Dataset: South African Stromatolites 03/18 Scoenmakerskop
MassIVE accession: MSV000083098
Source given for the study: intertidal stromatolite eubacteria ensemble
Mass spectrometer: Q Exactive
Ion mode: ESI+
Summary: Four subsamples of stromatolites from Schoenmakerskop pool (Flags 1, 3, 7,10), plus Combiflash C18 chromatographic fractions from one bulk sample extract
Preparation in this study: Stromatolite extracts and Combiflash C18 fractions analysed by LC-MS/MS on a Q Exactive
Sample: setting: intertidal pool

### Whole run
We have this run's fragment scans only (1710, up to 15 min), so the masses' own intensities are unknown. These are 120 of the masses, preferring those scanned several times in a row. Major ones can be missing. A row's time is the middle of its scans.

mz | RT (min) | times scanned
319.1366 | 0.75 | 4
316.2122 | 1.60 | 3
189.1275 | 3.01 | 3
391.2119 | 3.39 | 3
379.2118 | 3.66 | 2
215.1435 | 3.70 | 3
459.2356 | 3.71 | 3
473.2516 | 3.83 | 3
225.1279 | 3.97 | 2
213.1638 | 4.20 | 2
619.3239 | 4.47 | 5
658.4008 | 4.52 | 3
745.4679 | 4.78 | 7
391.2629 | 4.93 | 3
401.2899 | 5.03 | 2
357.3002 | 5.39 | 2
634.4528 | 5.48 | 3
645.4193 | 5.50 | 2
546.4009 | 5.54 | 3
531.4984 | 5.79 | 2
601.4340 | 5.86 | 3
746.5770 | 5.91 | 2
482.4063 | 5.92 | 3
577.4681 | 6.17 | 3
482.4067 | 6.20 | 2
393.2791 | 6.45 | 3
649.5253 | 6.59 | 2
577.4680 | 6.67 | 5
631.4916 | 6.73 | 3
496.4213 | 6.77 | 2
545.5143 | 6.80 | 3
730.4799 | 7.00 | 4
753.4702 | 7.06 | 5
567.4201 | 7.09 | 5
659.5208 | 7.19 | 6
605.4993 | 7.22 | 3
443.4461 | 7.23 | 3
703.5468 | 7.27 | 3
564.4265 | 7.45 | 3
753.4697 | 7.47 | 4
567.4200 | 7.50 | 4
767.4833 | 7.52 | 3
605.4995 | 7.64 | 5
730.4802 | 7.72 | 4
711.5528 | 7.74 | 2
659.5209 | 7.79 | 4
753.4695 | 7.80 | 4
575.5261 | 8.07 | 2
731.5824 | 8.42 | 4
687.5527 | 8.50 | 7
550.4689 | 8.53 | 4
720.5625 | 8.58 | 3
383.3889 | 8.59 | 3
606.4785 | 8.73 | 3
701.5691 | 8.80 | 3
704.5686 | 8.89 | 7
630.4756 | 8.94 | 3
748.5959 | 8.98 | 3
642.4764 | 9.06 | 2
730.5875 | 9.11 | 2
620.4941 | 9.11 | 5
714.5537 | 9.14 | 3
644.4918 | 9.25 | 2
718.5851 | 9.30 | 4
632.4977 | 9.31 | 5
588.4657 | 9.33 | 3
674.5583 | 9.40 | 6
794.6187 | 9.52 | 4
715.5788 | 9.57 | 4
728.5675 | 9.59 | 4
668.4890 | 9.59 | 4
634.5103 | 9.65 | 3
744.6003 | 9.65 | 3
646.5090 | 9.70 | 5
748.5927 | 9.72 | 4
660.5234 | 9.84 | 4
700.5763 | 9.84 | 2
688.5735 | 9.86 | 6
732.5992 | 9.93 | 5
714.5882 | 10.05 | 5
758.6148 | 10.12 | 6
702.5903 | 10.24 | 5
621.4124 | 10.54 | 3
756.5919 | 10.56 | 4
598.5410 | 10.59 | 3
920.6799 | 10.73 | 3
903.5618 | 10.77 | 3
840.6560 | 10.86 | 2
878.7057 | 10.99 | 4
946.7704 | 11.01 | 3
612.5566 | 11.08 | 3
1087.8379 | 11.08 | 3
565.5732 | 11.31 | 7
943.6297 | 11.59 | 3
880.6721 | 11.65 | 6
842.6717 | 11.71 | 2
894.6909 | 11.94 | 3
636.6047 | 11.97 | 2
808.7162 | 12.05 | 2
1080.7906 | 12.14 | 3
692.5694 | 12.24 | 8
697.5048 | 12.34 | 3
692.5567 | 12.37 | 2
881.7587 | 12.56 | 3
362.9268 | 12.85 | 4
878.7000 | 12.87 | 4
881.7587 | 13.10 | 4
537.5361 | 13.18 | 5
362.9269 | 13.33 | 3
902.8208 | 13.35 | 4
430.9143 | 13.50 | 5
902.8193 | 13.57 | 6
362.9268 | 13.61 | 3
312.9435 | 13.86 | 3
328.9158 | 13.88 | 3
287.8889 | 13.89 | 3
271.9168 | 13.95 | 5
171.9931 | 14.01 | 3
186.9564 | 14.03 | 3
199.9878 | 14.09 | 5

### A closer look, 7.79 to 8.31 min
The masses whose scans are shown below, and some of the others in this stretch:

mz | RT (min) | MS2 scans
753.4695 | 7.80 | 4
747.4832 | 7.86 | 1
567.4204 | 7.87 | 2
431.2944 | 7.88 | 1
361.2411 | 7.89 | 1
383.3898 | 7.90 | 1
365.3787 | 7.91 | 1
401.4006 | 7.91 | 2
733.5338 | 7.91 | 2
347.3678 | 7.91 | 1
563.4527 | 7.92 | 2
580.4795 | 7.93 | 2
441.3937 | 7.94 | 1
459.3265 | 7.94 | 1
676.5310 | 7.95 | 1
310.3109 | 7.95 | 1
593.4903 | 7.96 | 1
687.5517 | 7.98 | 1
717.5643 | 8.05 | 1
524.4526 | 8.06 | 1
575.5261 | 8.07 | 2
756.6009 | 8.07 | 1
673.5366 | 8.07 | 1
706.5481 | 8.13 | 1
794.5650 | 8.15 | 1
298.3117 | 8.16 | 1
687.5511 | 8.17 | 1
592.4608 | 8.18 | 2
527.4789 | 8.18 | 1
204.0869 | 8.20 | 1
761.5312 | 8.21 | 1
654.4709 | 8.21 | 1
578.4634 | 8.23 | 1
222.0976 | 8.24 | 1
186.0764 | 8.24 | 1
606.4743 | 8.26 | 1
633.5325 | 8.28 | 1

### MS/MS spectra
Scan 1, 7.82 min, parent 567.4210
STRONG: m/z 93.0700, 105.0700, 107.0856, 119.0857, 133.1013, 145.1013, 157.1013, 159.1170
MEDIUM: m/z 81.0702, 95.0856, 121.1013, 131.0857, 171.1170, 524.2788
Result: C40H55O2+; most likely C40H54O2 as [M+H]+. No structure assigned. Confidence 0.84.
Peak formulas, by exact mass:
81.0702 C6H9+
93.0700 C7H9+
95.0856 C7H11+
105.0700 C8H9+
107.0856 C8H11+
119.0857 C9H11+
131.0857 C10H11+
133.1013 C10H13+
145.1013 C11H13+
157.1013 C12H13+
159.1170 C12H15+
171.1170 C13H15+

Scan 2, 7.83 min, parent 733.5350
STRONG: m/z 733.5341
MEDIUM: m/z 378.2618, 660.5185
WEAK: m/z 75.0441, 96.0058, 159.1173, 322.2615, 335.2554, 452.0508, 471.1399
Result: Ranked ion formulas (unconfirmed): C40H74N2NaO8+, score 0.32.

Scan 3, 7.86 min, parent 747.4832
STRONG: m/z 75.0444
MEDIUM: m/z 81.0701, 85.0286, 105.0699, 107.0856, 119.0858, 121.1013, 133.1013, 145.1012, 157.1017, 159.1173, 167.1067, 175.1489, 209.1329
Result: Ion formula probably C46H67O8+. Confidence 0.59.
Peak formulas, by exact mass:
75.0444 C3H7O2+
81.0701 C6H9+
85.0286 C4H5O2+
105.0699 C8H9+
107.0856 C8H11+
119.0858 C9H11+
133.1013 C10H13+
145.1012 C11H13+
157.1017 C12H13+
159.1173 C12H15+
167.1067 C10H15O2+
175.1489 C13H19+
209.1329 C16H17+

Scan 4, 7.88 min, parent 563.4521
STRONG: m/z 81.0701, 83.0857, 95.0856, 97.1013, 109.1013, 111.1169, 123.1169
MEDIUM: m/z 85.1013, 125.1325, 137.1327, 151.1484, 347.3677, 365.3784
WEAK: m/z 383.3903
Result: C31H63O8+; most likely C31H62O8 as [M+H]+. No structure assigned. Confidence 0.96.
Peak formulas, by exact mass:
81.0701 C6H9+
83.0857 C6H11+
85.1013 C6H13+
95.0856 C7H11+
97.1013 C7H13+
109.1013 C8H13+
111.1169 C8H15+
123.1169 C9H15+
125.1325 C9H17+
137.1327 C10H17+
151.1484 C11H19+
365.3784 C25H49O+
383.3903 C25H51O2+
Candidates for C31H62O8 [M+H]+, with the chance of each:
CC(O)CCCCCCCCCCCCCCCCCCCCC(O)CCOC1OC(CO)C(O)C(O)C1O (in silico): 0.12
other: 0.88

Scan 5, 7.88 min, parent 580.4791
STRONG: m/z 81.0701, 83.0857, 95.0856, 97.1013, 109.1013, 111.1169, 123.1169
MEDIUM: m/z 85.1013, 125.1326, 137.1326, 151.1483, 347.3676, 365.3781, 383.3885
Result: Appears at about the same time as scan 4, and together they fit one molecule, C31H62O8, as [M+H]+ there and [M+NH4]+ here. So this ion is probably C31H66NO8+.
Peak formulas, by exact mass:
81.0701 C6H9+
83.0857 C6H11+
85.1013 C6H13+
95.0856 C7H11+
97.1013 C7H13+
109.1013 C8H13+
111.1169 C8H15+
123.1169 C9H15+
125.1326 C9H17+
137.1326 C10H17+
151.1483 C11H19+
383.3885 C25H51O2+
Candidates for C31H62O8 [M+NH4]+, with the chance of each:
CC(O)CCCCCCCCCCCCCCCCCCCCC(O)CCOC1OC(CO)C(O)C(O)C1O (in silico): 0.12
other: 0.88

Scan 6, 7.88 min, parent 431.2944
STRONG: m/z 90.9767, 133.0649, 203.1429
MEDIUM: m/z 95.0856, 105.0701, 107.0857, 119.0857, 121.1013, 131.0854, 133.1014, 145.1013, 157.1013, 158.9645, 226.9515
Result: C30H39O2+; most likely C30H38O2 as [M+H]+. No structure assigned. Confidence 0.79.
Peak formulas, by exact mass:
95.0856 C7H11+
105.0701 C8H9+
107.0857 C8H11+
119.0857 C9H11+
131.0854 C10H11+
133.0649 C9H9O+
133.1014 C10H13+
145.1013 C11H13+
157.1013 C12H13+
203.1429 C14H19O+
Candidates for C30H38O2 [M+H]+, with the chance of each:
CC(C=O)=CC=CC(C)=CC=CC=C(C)C=CC=C(C)C=CC1=C(C)C(=O)CCC1(C)C (in silico): 0.14
other: 0.86

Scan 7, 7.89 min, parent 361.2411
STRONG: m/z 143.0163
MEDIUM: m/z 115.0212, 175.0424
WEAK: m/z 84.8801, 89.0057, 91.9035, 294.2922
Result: [M+H]+ of C19H36O4S; a weak lead is methyl 3-(3-dodecoxy-3-oxopropyl)sulfanylpropanoate, CCCCCCCCCCCCOC(=O)CCSCCC(=O)OC or something close to it. Confidence 0.51.
Peak formulas, by exact mass:
89.0057 C3H5OS+
115.0212 C5H7OS+
143.0163 C6H7O2S+
175.0424 C7H11O3S+

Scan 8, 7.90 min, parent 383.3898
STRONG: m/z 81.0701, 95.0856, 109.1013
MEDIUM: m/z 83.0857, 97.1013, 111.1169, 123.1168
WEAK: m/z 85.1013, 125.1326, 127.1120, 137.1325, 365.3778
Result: Composition C25H51O2+; not identified further. Confidence 0.99.
Peak formulas, by exact mass:
81.0701 C6H9+
83.0857 C6H11+
85.1013 C6H13+
95.0856 C7H11+
97.1013 C7H13+
109.1013 C8H13+
111.1169 C8H15+
123.1168 C9H15+
137.1325 C10H17+

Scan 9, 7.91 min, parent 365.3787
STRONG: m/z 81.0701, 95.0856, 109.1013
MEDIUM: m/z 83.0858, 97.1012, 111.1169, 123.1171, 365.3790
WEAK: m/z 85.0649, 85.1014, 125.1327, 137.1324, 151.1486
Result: Ion formula probably C25H49O+. Confidence 0.83.
Peak formulas, by exact mass:
81.0701 C6H9+
83.0858 C6H11+
85.1014 C6H13+
95.0856 C7H11+
97.1012 C7H13+
109.1013 C8H13+
111.1169 C8H15+
123.1171 C9H15+
125.1327 C9H17+
137.1324 C10H17+
365.3790 C25H49O+ precursor

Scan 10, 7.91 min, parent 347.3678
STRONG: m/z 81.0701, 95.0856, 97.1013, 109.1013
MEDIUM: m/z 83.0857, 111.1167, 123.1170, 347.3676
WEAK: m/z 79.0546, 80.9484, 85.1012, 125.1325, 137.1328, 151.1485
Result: Ion formula probably C25H47+. Confidence 0.72.
Peak formulas, by exact mass:
79.0546 C6H7+
81.0701 C6H9+
83.0857 C6H11+
85.1012 C6H13+
95.0856 C7H11+
97.1013 C7H13+
109.1013 C8H13+
111.1167 C8H15+
123.1170 C9H15+
125.1325 C9H17+
137.1328 C10H17+
151.1485 C11H19+
347.3676 C25H47+ precursor

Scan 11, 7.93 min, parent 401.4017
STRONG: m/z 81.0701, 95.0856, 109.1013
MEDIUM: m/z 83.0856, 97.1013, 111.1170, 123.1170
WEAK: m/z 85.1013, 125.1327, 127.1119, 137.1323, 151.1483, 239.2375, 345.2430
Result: C25H53O3+; most likely C25H52O3 as [M+H]+. No structure assigned. Confidence 0.97.
Peak formulas, by exact mass:
81.0701 C6H9+
83.0856 C6H11+
95.0856 C7H11+
97.1013 C7H13+
109.1013 C8H13+
111.1170 C8H15+
123.1170 C9H15+

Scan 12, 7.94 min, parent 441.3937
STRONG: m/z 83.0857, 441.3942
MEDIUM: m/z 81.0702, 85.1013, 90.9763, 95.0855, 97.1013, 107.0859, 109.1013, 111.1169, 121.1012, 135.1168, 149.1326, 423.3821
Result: Composition C27H53O4+; not identified further. Confidence 1.00.
Peak formulas, by exact mass:
81.0702 C6H9+
83.0857 C6H11+
85.1013 C6H13+
95.0855 C7H11+
97.1013 C7H13+
107.0859 C8H11+
109.1013 C8H13+
111.1169 C8H15+
135.1168 C10H15+
149.1326 C11H17+
423.3821 C27H51O3+ (loss of H2O)
441.3942 C27H53O4+ precursor

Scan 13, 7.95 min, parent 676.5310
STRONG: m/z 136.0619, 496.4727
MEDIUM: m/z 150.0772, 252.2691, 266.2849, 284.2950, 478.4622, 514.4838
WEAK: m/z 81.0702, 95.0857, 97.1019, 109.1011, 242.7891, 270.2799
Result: Low-mass fragments fit 136.0619 C5H6N5+, 95.0857 C7H11+. Often a marker: 136.0619 (protonated adenine); isomers are possible.

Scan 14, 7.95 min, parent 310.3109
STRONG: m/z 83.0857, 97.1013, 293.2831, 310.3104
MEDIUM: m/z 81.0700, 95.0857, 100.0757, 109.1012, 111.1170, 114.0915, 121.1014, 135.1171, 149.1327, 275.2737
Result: C20H40NO+; most likely C20H39NO as [M+H]+. No structure assigned. Confidence 0.81.
Peak formulas, by exact mass:
81.0700 C6H9+
83.0857 C6H11+
95.0857 C7H11+
97.1013 C7H13+
100.0757 C5H10NO+
109.1012 C8H13+
111.1170 C8H15+
114.0915 C6H12NO+
135.1171 C10H15+
149.1327 C11H17+
275.2737 C20H35+ (loss of H2O + NH3)
293.2831 C20H37O+ (loss of NH3)
310.3104 C20H40NO+ precursor

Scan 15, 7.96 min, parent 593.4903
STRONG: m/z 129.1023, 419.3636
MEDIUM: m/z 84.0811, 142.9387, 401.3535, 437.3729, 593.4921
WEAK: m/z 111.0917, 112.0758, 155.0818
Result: Ranked ion formulas (unconfirmed): C35H65N2O5+, score 0.73. If C35H65N2O5+: assigned product ions: 437.3729 C26H49N2O3+, 419.3636 C26H47N2O2+, 401.3535 C26H45N2O+, 155.0818 C7H11N2O2+, 129.1023 C6H13N2O+, 112.0758 C6H10NO+, 84.0811 C5H10N+.

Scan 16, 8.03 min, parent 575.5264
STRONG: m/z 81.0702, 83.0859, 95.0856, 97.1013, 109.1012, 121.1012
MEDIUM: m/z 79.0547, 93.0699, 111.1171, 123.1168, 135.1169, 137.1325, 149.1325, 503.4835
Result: Low-mass fragments fit 149.1325 C11H17+, 137.1325 C10H17+, 135.1169 C10H15+, 123.1168 C9H15+, 111.1171 C8H15+, 109.1012 C8H13+, 97.1013 C7H13+, 95.0856 C7H11+, 93.0699 C7H9+, 83.0859 C6H11+, 81.0702 C6H9+, 79.0547 C6H7+. Ranked ion formulas (unconfirmed): C34H71O6+, score 0.32.

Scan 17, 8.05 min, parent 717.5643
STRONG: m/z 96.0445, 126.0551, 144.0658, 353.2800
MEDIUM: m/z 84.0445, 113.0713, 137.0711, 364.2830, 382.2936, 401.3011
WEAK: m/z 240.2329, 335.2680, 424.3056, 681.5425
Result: Composition C42H78NaO7+; not identified further. Another ion of the same compound would help confirm this. Much of the strong signal is not assigned to this ion.

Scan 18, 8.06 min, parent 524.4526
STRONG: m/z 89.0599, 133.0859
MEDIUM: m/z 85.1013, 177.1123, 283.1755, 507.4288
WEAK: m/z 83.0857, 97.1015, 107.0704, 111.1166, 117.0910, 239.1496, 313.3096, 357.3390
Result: [M+NH4]+ of C28H58O7; a weak lead is CCCCCCCCCCCCCCCCOCCOCCOCCOCCOCCOCCO or something close to it. Confidence 0.57. Likely class: Organooxygen compounds.
Peak formulas, by exact mass:
83.0857 C6H11+
85.1013 C6H13+
97.1015 C7H13+
117.0910 C6H13O2+
283.1755 C12H27O7+

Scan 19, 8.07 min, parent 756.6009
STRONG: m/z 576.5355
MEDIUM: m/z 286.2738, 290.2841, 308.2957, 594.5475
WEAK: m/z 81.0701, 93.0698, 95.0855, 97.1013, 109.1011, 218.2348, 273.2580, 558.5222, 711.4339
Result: C43H82NO9+; most likely C43H81NO9 as [M+H]+. No structure assigned. Confidence 0.99. Likely class: Sphingolipids.
Peak formulas, by exact mass:
81.0701 C6H9+
93.0698 C7H9+
95.0855 C7H11+
97.1013 C7H13+
273.2580 C20H33+
286.2738 C17H36NO2+
290.2841 C20H36N+
308.2957 C20H38NO+
576.5355 C37H70NO3+
594.5475 C37H72NO4+

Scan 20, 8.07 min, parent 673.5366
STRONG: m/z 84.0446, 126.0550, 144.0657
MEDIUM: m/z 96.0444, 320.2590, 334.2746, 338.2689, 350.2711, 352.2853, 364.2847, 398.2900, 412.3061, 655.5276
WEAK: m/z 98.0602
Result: Neutral losses: H2O to 655.5276. Ranked ion formulas (unconfirmed): C37H73N2O8+, score 0.59. Top candidate: [M+H]+ of C37H72N2O8. If C37H73N2O8+: fragment formulas: 655.5276 C37H71N2O7+, 412.3061 C23H42NO5+, 398.2900 C22H40NO5+, 364.2847 C22H38NO3+, 352.2853 C21H38NO3+, 350.2711 C21H36NO3+, 338.2689 C20H36NO3+, 334.2746 C21H36NO2+, 320.2590 C20H34NO2+, 144.0657 C6H10NO3+, 126.0550 C6H8NO2+, 98.0602 C5H8NO+, 96.0444 C5H6NO+, 84.0446 C4H6NO+.

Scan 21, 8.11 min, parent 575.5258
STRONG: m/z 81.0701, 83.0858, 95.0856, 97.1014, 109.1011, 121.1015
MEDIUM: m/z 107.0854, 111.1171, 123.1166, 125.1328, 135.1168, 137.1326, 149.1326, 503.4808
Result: Ranked ion formulas (unconfirmed): C34H71O6+, score 0.72. Top candidate: [M+H]+ of C34H70O6. If C34H71O6+: assigned product ions: 503.4808 C34H63O2+, 149.1326 C11H17+, 137.1326 C10H17+, 135.1168 C10H15+, 125.1328 C9H17+, 123.1166 C9H15+, 111.1171 C8H15+, 109.1011 C8H13+, 107.0854 C8H11+, 97.1014 C7H13+, 95.0856 C7H11+, 83.0858 C6H11+, 81.0701 C6H9+.

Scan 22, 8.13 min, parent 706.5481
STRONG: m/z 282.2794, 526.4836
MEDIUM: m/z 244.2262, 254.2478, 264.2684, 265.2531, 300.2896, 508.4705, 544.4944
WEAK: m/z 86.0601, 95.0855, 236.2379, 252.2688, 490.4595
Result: C38H76NO10+; most likely C38H75NO10 as [M+H]+. No structure assigned. Confidence 0.94. Likely class: Sphingolipids.
Peak formulas, by exact mass:
86.0601 C4H8NO+
95.0855 C7H11+
236.2379 C16H30N+
244.2262 C14H30NO2+
252.2688 C17H34N+
254.2478 C16H32NO+
264.2684 C18H34N+
265.2531 C18H33O+
282.2794 C18H36NO+
300.2896 C18H38NO2+
508.4705 C32H62NO3+
526.4836 C32H64NO4+
544.4944 C32H66NO5+

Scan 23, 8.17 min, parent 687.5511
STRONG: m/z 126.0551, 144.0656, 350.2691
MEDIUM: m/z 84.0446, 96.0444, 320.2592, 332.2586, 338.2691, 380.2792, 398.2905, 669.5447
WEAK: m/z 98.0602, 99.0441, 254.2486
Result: C38H75N2O8+; most likely C38H74N2O8 as [M+H]+. No structure assigned. Confidence 0.82.
Peak formulas, by exact mass:
84.0446 C4H6NO+
96.0444 C5H6NO+
98.0602 C5H8NO+
99.0441 C5H7O2+
126.0551 C6H8NO2+
144.0656 C6H10NO3+
254.2486 C16H32NO+
320.2592 C20H34NO2+
332.2586 C21H34NO2+
338.2691 C20H36NO3+
350.2691 C21H36NO3+
398.2905 C22H40NO5+
669.5447 C38H73N2O7+ (loss of H2O)
Candidates for C38H74N2O8 [M+H]+, with the chance of each:
CC(C)CCCCCCCCCCC(O)CC(=O)NC1C(O)OC(CO)C(O)C1NC(=O)CC(O)CCCCCCCCCCC(C)C (in silico): 0.06
CCCCCCCCCCCCCC(O)CC(=O)NC1C(O)OC(CO)C(O)C1NC(=O)CC(O)CCCCCCCCCCCCC (in silico): 0.05
other: 0.89

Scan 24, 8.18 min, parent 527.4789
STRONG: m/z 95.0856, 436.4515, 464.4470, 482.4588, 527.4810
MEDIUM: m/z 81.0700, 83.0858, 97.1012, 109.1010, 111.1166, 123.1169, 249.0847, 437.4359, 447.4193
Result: Ion formula probably C31H63N2O4+. Confidence 0.83.
Peak formulas, by exact mass:
81.0700 C6H9+
83.0858 C6H11+
95.0856 C7H11+
97.1012 C7H13+
109.1010 C8H13+
111.1166 C8H15+
123.1169 C9H15+
436.4515 C29H58NO+ (loss of C2H5NO3)
437.4359 C29H57O2+ (loss of C2H6N2O2)
447.4193 C30H55O2+
464.4470 C30H58NO2+ (loss of CH5NO2)
482.4588 C30H60NO3+ (loss of CH3NO)
527.4810 C31H63N2O4+ precursor

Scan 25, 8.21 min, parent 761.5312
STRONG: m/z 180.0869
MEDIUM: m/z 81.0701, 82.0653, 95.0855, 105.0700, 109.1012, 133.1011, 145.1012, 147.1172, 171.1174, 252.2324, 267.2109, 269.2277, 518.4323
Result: Low-mass fragments fit 171.1174 C13H15+, 147.1172 C11H15+, 145.1012 C11H13+, 133.1011 C10H13+, 109.1012 C8H13+, 105.0700 C8H9+, 95.0855 C7H11+, 82.0653 C5H8N+, 81.0701 C6H9+.

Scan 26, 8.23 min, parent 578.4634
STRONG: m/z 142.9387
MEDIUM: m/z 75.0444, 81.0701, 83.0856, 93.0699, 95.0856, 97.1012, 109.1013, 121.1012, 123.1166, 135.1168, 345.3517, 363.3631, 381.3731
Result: Low-mass fragments fit 135.1168 C10H15+, 123.1166 C9H15+, 109.1013 C8H13+, 97.1012 C7H13+, 95.0856 C7H11+, 93.0699 C7H9+, 83.0856 C6H11+, 81.0701 C6H9+, 75.0444 C3H7O2+.

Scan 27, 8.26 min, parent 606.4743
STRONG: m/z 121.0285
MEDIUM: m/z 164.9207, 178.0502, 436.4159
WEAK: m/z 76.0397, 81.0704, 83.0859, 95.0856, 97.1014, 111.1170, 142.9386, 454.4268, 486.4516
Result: Ion formula probably C33H68NO6S+. This scan alone may not settle the call. Confidence 0.59.
Peak formulas, by exact mass:
121.0285 C7H5O2+
436.4159 C28H54NO2+

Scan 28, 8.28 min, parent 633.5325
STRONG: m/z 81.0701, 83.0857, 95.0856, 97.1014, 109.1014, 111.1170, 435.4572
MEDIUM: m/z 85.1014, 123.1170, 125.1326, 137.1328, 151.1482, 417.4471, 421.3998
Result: Low-mass fragments fit 151.1482 C11H19+, 137.1328 C10H17+, 125.1326 C9H17+, 123.1170 C9H15+, 111.1170 C8H15+, 109.1014 C8H13+, 97.1014 C7H13+, 95.0856 C7H11+, 85.1014 C6H13+, 83.0857 C6H11+, 81.0701 C6H9+. Ranked ion formulas (unconfirmed): C37H69N4O4+, score 0.19. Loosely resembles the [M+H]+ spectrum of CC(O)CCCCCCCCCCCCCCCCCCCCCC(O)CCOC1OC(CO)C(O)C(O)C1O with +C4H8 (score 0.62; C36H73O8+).

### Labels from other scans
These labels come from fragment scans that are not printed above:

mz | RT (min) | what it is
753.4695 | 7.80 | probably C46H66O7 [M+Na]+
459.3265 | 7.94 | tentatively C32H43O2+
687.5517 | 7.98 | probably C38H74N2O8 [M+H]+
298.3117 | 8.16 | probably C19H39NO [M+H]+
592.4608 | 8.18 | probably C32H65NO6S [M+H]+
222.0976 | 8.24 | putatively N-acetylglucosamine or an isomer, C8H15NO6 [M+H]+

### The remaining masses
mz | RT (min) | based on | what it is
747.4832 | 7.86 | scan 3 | tentatively C46H67O8+
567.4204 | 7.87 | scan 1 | probably C40H54O2 [M+H]+
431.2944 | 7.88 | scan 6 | probably C30H38O2 [M+H]+
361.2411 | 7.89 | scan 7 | tentatively methyl 3-(3-dodecoxy-3-oxopropyl)sulfanylpropanoate or an isomer, C19H36O4S [M+H]+, usually a lab contaminant
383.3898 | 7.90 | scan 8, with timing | probably [M+H-H2O]+ of the molecule that gives 401.4006 (C25H52O3)
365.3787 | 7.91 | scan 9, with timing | probably [M+H-2H2O]+ of the molecule that gives 401.4006 (C25H52O3)
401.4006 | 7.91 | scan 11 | probably C25H52O3 [M+H]+
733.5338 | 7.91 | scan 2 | unknown
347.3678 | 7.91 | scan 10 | tentatively C25H47+
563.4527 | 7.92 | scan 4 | probably C31H62O8 [M+H]+
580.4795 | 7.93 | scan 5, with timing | probably [M+NH4]+ of the molecule that gives 563.4527 (C31H62O8)
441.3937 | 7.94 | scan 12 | C27H53O4+
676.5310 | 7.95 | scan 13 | unknown
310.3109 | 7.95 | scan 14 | probably C20H39NO [M+H]+
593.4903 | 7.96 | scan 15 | unknown
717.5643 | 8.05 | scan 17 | probably C42H78NaO7+ (the spectrum may be mixed)
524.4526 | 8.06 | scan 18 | tentatively CCCCCCCCCCCCCCCCOCCOCCOCCOCCOCCOCCO or an isomer, C28H58O7 [M+NH4]+, usually a lab contaminant
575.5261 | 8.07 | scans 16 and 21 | unknown
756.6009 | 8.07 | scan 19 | probably C43H81NO9 [M+H]+
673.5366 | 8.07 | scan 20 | unknown
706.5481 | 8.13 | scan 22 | probably C38H75NO10 [M+H]+
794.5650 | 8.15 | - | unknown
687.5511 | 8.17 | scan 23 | probably C38H74N2O8 [M+H]+
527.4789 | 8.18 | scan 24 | tentatively C31H63N2O4+
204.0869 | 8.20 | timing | probably [M+H-H2O]+ of the molecule that gives 222.0976 (putatively N-acetylglucosamine or an isomer)
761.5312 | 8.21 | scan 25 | unknown
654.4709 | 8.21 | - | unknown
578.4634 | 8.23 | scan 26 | unknown
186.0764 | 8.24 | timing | probably [M+H-2H2O]+ of the molecule that gives 222.0976 (putatively N-acetylglucosamine or an isomer)
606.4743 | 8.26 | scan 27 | tentatively C33H68NO6S+
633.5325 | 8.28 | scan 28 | unknown

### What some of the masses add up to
- At 7.91 min, 3 masses probably come from one molecule, C25H52O3: 401.4006 [M+H]+, 383.3898 [M+H-H2O]+ and 365.3787 [M+H-2H2O]+.
- At 7.92 min, 2 masses probably come from one molecule, C31H62O8: 563.4527 [M+H]+ and 580.4795 [M+NH4]+.
- At 8.24 min, 3 masses probably come from one molecule, putatively N-acetylglucosamine or an isomer (C8H15NO6): 222.0976 [M+H]+, 204.0869 [M+H-H2O]+ and 186.0764 [M+H-2H2O]+.